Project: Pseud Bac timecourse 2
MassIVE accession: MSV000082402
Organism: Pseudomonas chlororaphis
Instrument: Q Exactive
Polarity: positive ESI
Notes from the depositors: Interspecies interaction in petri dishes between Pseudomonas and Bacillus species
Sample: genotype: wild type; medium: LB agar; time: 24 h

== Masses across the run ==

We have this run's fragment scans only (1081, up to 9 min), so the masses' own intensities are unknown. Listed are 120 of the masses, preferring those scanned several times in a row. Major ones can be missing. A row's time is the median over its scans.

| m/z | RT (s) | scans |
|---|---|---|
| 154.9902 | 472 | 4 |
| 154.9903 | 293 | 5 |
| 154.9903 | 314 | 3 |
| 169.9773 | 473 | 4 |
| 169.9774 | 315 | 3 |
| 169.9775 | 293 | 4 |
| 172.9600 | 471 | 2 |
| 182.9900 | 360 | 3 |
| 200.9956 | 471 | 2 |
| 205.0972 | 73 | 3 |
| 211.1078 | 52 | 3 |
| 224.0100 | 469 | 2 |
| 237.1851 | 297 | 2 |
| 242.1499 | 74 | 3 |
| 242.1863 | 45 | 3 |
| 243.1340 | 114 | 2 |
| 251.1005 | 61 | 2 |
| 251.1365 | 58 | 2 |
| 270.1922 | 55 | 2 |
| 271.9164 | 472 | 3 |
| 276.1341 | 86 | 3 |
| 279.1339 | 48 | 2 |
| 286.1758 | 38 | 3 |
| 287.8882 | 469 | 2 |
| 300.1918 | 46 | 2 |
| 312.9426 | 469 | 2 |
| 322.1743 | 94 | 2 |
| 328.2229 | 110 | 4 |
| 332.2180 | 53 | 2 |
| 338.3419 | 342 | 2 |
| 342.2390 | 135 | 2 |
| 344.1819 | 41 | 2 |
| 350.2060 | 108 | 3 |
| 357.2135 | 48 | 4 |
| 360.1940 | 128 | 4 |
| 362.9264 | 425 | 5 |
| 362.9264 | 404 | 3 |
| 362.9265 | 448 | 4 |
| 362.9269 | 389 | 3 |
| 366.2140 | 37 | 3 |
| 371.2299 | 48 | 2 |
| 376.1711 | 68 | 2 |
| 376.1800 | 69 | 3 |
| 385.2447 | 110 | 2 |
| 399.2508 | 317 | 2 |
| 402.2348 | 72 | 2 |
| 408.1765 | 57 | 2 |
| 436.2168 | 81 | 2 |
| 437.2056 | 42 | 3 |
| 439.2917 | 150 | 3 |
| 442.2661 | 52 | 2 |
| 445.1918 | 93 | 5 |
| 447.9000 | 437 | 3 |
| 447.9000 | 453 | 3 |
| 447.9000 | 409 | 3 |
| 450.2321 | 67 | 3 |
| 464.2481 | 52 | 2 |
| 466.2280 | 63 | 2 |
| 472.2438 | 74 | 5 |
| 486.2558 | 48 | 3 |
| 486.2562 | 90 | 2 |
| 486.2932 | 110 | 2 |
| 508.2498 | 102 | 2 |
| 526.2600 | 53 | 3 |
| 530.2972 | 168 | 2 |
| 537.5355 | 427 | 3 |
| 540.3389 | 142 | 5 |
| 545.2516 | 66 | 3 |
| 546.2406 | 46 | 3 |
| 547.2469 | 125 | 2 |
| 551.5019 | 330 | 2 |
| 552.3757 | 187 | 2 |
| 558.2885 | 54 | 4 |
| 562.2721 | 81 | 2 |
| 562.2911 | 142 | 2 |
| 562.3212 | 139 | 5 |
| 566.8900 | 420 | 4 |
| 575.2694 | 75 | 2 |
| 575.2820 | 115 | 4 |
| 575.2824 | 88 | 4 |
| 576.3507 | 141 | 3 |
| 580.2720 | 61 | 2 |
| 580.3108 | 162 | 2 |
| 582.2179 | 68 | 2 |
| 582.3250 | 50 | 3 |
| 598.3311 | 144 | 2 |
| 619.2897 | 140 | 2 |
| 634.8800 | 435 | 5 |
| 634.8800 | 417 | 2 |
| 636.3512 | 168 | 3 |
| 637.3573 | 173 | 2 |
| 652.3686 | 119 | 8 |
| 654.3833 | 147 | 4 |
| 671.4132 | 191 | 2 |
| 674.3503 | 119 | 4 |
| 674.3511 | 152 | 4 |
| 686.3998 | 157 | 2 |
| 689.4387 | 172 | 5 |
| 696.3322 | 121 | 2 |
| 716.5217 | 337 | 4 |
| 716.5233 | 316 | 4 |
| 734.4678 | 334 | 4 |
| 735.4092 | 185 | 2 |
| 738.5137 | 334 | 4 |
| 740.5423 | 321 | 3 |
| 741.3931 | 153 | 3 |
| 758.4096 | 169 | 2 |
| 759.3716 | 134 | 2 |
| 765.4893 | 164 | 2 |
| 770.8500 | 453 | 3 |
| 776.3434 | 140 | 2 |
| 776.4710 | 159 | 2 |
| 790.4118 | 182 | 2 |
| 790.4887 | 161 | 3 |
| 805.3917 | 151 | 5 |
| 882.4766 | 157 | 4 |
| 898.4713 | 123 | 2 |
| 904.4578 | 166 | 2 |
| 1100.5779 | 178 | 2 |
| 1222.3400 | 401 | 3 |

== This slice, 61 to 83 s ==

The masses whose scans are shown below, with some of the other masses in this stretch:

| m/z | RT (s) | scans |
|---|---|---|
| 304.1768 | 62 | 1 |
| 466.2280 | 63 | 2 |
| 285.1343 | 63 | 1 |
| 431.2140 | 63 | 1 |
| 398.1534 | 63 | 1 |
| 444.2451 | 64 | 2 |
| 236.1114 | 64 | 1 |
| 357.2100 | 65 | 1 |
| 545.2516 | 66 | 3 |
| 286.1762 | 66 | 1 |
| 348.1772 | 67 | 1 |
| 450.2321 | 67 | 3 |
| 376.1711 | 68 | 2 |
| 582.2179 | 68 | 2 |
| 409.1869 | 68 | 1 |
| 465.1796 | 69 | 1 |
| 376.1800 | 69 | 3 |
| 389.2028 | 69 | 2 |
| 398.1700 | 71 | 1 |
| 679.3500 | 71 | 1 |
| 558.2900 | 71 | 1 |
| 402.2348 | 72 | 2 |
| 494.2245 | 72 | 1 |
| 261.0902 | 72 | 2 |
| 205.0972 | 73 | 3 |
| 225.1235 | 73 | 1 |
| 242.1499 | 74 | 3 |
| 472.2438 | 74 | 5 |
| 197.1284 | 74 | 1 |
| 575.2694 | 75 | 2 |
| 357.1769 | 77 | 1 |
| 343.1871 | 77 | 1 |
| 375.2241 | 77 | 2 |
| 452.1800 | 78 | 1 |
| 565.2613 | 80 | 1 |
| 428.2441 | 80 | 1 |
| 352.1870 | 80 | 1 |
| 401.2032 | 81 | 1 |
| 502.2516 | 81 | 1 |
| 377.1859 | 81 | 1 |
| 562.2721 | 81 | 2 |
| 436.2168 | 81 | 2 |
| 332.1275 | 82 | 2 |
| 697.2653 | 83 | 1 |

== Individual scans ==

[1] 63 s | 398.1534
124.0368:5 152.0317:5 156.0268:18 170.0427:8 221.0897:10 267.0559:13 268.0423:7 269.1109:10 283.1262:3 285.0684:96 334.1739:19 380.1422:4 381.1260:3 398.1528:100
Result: Precursor loses C5H7NO3 to 269.1109. Tentatively Asp-Ile-Glu, CCC(C)C(NC(=O)C(N)CC(=O)O)C(=O)NC(CCC(=O)O)C(=O)O or a related isomer (C15H25N3O8, [M+Na]+). Estimated probability 0.51. Likely class: Polypeptides.

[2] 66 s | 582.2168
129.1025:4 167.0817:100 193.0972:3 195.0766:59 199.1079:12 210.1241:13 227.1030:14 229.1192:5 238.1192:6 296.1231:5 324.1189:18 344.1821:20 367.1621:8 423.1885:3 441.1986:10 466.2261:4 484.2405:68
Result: Ion C21H37N5O12P+, likely [M+H]+ of C21H36N5O12P; structure open. Estimated probability 0.93.

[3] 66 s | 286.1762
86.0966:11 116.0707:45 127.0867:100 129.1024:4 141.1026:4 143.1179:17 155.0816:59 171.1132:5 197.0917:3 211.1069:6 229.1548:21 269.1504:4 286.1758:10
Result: Ion C13H24N3O4+, likely [M+H]+ of C13H23N3O4; structure open. Estimated probability 1.00. Likely class: Polypeptides.
Structure candidates for C13H23N3O4 [M+H]+, most likely first: Gly-Pro-Ile, CCC(C)C(NC(=O)C1CCCN1C(=O)CN)C(=O)O, p=0.20; Gly-Pro-Leu, CC(C)CC(NC(=O)C1CCCN1C(=O)CN)C(=O)O, p=0.17; something else, p=0.63

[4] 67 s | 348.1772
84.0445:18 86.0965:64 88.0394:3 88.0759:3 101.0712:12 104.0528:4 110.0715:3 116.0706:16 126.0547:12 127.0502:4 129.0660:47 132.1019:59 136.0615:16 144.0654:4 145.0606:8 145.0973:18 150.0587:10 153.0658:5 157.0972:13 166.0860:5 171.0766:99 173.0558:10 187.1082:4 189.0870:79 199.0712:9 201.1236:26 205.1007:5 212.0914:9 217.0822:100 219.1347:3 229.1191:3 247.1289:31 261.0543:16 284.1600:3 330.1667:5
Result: Precursor loses C8H13NO5 to 145.0973. Fragments with one fitting formula: 171.0766 C7H11N2O3+, 145.0973 C6H13N2O2+, 132.1019 C6H14NO2+, 129.0660 C5H9N2O2+, 86.0965 C5H12N+. Formula: undetermined. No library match.

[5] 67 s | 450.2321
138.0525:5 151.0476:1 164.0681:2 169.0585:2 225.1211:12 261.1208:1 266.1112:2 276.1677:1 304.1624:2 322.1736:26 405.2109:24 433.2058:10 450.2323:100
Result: Ion C19H33N5NaO6+, likely [M+Na]+ of C19H33N5O6; structure open. Estimated probability 0.99. Likely class: Polypeptides.
Structure candidates for C19H33N5O6 [M+Na]+, most likely first: CC(C)CC(NC(=O)C(C)N)C(=O)N1CCCC1C(=O)NC(CCC(N)=O)C(=O)O (in silico), p=0.14; CCC(C)C(NC(=O)C(C)N)C(=O)N1CCCC1C(=O)NC(CCC(N)=O)C(=O)O (in silico), p=0.05; something else, p=0.81

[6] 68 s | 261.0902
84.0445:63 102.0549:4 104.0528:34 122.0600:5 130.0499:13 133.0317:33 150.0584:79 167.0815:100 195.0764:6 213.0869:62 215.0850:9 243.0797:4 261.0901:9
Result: C10H16N2O4S, seen as [M+H]+. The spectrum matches PyroGlu-Met, C1(C(=O)NC(CCSC)C(=O)O)CCC(=O)N1 (MSI level 2). (Organic acids and derivatives / Carboxylic acids and derivatives)

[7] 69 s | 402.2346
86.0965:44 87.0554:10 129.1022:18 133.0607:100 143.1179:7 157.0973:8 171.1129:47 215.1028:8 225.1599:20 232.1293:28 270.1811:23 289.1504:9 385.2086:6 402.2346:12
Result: Ion C17H32N5O6+, likely [M+H]+ of C17H31N5O6; structure open. Estimated probability 0.99. Likely class: Polypeptides.
Structure candidates for C17H31N5O6 [M+H]+, most likely first: CCC(C)C(N)C(=O)NCC(=O)NC(C(=O)NC(CC(N)=O)C(=O)O)C(C)C (in silico), p=0.07; CC(C)CC(N)C(=O)NCC(=O)NC(C(=O)NC(CC(N)=O)C(=O)O)C(C)C (in silico), p=0.05; something else, p=0.88

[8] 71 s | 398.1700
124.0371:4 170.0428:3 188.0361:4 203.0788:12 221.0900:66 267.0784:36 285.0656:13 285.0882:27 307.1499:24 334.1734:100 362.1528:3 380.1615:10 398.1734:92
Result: Ion C16H29N3NaO5S+, likely [M+Na]+ of C16H29N3O5S; structure open. Estimated probability 0.98.
Structure candidates for C16H29N3O5S [M+Na]+, most likely first: CC(C)CC(NC(=O)C1CCCN1C(=O)C(N)CCS(C)=O)C(=O)O (in silico), p=0.09; CCC(C)C(NC(=O)C1CCCN1C(=O)C(N)CCS(C)=O)C(=O)O (in silico), p=0.07; something else, p=0.84

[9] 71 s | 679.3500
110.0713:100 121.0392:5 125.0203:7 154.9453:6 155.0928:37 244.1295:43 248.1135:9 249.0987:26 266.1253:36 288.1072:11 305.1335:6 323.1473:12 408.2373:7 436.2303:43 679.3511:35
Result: Ion C29H47N10O9+, likely [M+H]+ of C29H46N10O9; structure open. Estimated probability 0.97. Likely class: Polypeptides.

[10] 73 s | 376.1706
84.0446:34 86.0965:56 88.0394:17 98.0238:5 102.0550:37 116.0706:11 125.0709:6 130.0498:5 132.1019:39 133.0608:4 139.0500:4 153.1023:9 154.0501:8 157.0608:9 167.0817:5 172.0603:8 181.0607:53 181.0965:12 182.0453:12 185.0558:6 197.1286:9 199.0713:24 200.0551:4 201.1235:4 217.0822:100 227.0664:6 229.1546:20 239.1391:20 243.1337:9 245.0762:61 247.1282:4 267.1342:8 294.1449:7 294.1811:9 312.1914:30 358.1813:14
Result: Appears at about the same time as scan 1, and the two masses fit one molecule, C15H25N3O8, as [M+Na]+ there and [M+H]+ here. That would make the ion C15H26N3O8+.
Structure candidates for C15H25N3O8 [M+H]+, most likely first: Asp-Glu-Leu, CC(C)CC(NC(=O)C(CCC(=O)O)NC(=O)C(N)CC(=O)O)C(=O)O, p=0.10; Asp-Glu-Ile, CCC(C)C(NC(=O)C(CCC(=O)O)NC(=O)C(N)CC(=O)O)C(=O)O, p=0.07; Glu-Asp-Ile, CCC(C)C(NC(=O)C(CC(=O)O)NC(=O)C(N)CCC(=O)O)C(=O)O, p=0.04; something else, p=0.79

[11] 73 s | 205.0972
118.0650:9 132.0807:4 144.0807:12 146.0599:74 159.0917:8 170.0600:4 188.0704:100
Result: C11H12N2O2, seen as [M+H]+. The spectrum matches Tryptophan, C(c1c[nH]c2ccccc12)C(N)C(=O)O (MSI level 2). Alternative with the same formula: O=C(O)CNCc1c[nH]c2ccccc12.

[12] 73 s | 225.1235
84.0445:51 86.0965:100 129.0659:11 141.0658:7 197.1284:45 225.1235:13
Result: Ion formula C11H17N2O3+; adduct and structure open. Estimated probability 1.00.

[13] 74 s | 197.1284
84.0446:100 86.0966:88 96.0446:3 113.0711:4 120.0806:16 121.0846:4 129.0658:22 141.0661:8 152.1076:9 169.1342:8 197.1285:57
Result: Ion formula C10H17N2O2+; adduct and structure open. Estimated probability 0.93. Likely class: Carboxylic acids and derivatives.
Structure candidates, most likely first: N-(2-hydroxy-3-methylbutyl)-5-oxopyrrolidine-2-carboxamide, CC(C)C(O)CNC(=O)C1CCC(=O)N1 as [M+H-H2O]+, p=0.06; Fasoracetam, O=C1CCC(C(=O)N2CCCCC2)N1 as [M+H]+, p=0.06; N-(3-hydroxypentyl)-5-oxopyrrolidine-2-carboxamide, CCC(O)CCNC(=O)C1CCC(=O)N1 as [M+H-H2O]+, p=0.03; something else, p=0.85

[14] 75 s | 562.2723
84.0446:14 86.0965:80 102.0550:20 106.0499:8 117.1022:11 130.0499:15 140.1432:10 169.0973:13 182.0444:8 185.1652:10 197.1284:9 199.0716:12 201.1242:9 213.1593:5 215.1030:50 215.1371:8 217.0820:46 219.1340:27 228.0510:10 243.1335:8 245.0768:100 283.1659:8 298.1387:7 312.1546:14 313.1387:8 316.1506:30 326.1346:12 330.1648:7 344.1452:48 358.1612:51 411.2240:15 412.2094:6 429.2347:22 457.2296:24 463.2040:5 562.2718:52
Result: Ion C23H40N5O11+, likely [M+H]+ of C23H39N5O11; structure open. Estimated probability 0.93.

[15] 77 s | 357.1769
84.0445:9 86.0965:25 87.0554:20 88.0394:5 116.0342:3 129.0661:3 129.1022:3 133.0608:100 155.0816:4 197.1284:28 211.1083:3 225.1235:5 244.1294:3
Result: Ion C15H25N4O6+, likely [M+H]+ of C15H24N4O6; structure open. Estimated probability 0.88.
Structure candidates for C15H24N4O6 [M+H]+, most likely first: CC(C)CC(NC(=O)C1CCC(=O)N1)C(=O)NC(CC(N)=O)C(=O)O (in silico), p=0.06; CCC(C)C(NC(=O)C1CCC(=O)N1)C(=O)NC(CC(N)=O)C(=O)O (in silico), p=0.05; something else, p=0.89

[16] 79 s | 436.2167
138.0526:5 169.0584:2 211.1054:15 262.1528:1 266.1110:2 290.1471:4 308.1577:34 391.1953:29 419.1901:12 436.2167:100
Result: Ion C18H31N5NaO6+, likely [M+Na]+ of C18H31N5O6; structure open. Estimated probability 1.00. Likely class: Polypeptides.
Structure candidates for C18H31N5O6 [M+Na]+, most likely first: CC(C)CC(N)C(=O)NCC(=O)N1CCCC1C(=O)NC(CCC(N)=O)C(=O)O (in silico), p=0.07; CCC(C)C(N)C(=O)NCC(=O)N1CCCC1C(=O)NC(CCC(N)=O)C(=O)O (in silico), p=0.03; something else, p=0.90

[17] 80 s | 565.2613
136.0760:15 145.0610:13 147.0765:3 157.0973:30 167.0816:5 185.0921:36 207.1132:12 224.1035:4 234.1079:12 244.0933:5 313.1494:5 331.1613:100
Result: Ion C25H37N6O9+, likely [M+H]+ of C25H36N6O9; structure open. Estimated probability 0.97. Likely class: Polypeptides.
Structure candidates for C25H36N6O9 [M+H]+, most likely first: CC(N)C(=O)NC(Cc1ccc(O)cc1)C(=O)N1CCCC1C(=O)NC(CO)C(=O)NCC(=O)NC(C)C(=O)O (in silico), p=0.10; CC(NC(=O)CNC(=O)C(CO)NC(=O)C1CCCN1C(=O)C(C)NC(=O)C(N)Cc1ccc(O)cc1)C(=O)O (in silico), p=0.03; something else, p=0.87

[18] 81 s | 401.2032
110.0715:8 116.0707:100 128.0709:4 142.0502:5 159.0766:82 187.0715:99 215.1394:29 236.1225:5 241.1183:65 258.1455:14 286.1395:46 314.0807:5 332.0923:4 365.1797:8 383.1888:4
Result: Ion C17H29N4O7+, likely [M+H]+ of C17H28N4O7; structure open. Estimated probability 0.98. Likely class: Carboxylic acids and derivatives.

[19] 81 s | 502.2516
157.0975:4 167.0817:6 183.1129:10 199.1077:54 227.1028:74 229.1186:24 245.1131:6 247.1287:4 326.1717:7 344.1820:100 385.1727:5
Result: Ion C21H36N5O9+, likely [M+H]+ of C21H35N5O9; structure open. Estimated probability 0.94. Likely class: Polypeptides.
Structure candidates for C21H35N5O9 [M+H]+, most likely first: CC(N)C(=O)NC(CO)C(=O)N1CCCC1C(=O)NC(CCC(=O)O)C(=O)NC(C(=O)O)C(C)C (in silico), p=0.18; something else, p=0.82

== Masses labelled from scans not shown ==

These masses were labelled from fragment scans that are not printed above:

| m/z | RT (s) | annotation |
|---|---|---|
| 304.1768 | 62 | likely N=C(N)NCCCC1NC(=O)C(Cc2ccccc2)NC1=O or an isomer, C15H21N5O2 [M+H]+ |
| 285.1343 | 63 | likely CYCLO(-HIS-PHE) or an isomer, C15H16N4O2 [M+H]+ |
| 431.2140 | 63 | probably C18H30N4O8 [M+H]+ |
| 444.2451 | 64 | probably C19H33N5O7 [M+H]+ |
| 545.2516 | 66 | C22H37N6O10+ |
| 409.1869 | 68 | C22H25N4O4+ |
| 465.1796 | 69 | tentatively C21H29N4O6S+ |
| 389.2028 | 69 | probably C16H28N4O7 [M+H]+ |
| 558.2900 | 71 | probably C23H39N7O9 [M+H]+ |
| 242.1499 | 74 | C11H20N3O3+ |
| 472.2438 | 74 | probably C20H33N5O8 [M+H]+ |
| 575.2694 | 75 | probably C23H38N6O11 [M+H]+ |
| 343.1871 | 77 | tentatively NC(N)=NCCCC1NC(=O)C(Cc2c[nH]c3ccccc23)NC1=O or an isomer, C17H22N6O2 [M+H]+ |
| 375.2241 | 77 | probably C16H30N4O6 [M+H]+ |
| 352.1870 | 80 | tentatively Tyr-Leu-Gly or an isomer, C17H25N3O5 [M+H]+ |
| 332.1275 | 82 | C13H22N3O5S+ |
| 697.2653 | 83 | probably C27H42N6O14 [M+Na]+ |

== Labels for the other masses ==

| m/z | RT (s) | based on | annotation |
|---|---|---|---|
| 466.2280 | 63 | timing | probably [M+Na]+ of the molecule that gives 444.2451 (C19H33N5O7) |
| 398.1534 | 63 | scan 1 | tentatively Asp-Ile-Glu or an isomer, C15H25N3O8 [M+Na]+ |
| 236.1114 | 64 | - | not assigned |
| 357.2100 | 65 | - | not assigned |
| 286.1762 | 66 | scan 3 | probably C13H23N3O4 [M+H]+ |
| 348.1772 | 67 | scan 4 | not assigned |
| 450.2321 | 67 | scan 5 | probably C19H33N5O6 [M+Na]+ |
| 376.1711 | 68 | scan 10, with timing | probably [M+H]+ of the molecule that gives 398.1534 (tentatively Asp-Ile-Glu or an isomer) |
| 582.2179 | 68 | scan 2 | probably C21H36N5O12P [M+H]+ |
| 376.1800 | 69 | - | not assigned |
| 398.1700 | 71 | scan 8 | probably C16H29N3O5S [M+Na]+ |
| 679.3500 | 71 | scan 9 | probably C29H46N10O9 [M+H]+ |
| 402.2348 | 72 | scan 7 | probably C17H31N5O6 [M+H]+ |
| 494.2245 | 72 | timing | probably [M+Na]+ of the molecule that gives 472.2438 (C20H33N5O8) |
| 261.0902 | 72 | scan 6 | putatively PyroGlu-Met, C10H16N2O4S [M+H]+ |
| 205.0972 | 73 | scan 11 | putatively Tryptophan or an isomer, C11H12N2O2 [M+H]+ |
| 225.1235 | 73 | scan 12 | C11H17N2O3+ |
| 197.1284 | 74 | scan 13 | C10H17N2O2+ |
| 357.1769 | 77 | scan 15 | probably C15H24N4O6 [M+H]+ |
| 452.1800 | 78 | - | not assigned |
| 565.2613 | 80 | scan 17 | probably C25H36N6O9 [M+H]+ |
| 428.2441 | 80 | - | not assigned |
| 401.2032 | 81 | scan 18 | probably C17H28N4O7 [M+H]+ |
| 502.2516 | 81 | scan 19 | probably C21H35N5O9 [M+H]+ |
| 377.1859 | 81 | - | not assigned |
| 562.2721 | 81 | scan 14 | probably C23H39N5O11 [M+H]+ |
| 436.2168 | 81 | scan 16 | probably C18H31N5O6 [M+Na]+ |

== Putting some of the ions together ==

- At 63 s, 2 masses probably come from one molecule, tentatively Asp-Ile-Glu or an isomer (C15H25N3O8): 398.1534 [M+Na]+ and 376.1711 [M+H]+.
- At 64 s, 2 masses probably come from one molecule, C19H33N5O7: 444.2451 [M+H]+ and 466.2280 [M+Na]+.
- At 74 s, 2 masses probably come from one molecule, C20H33N5O8: 472.2438 [M+H]+ and 494.2245 [M+Na]+.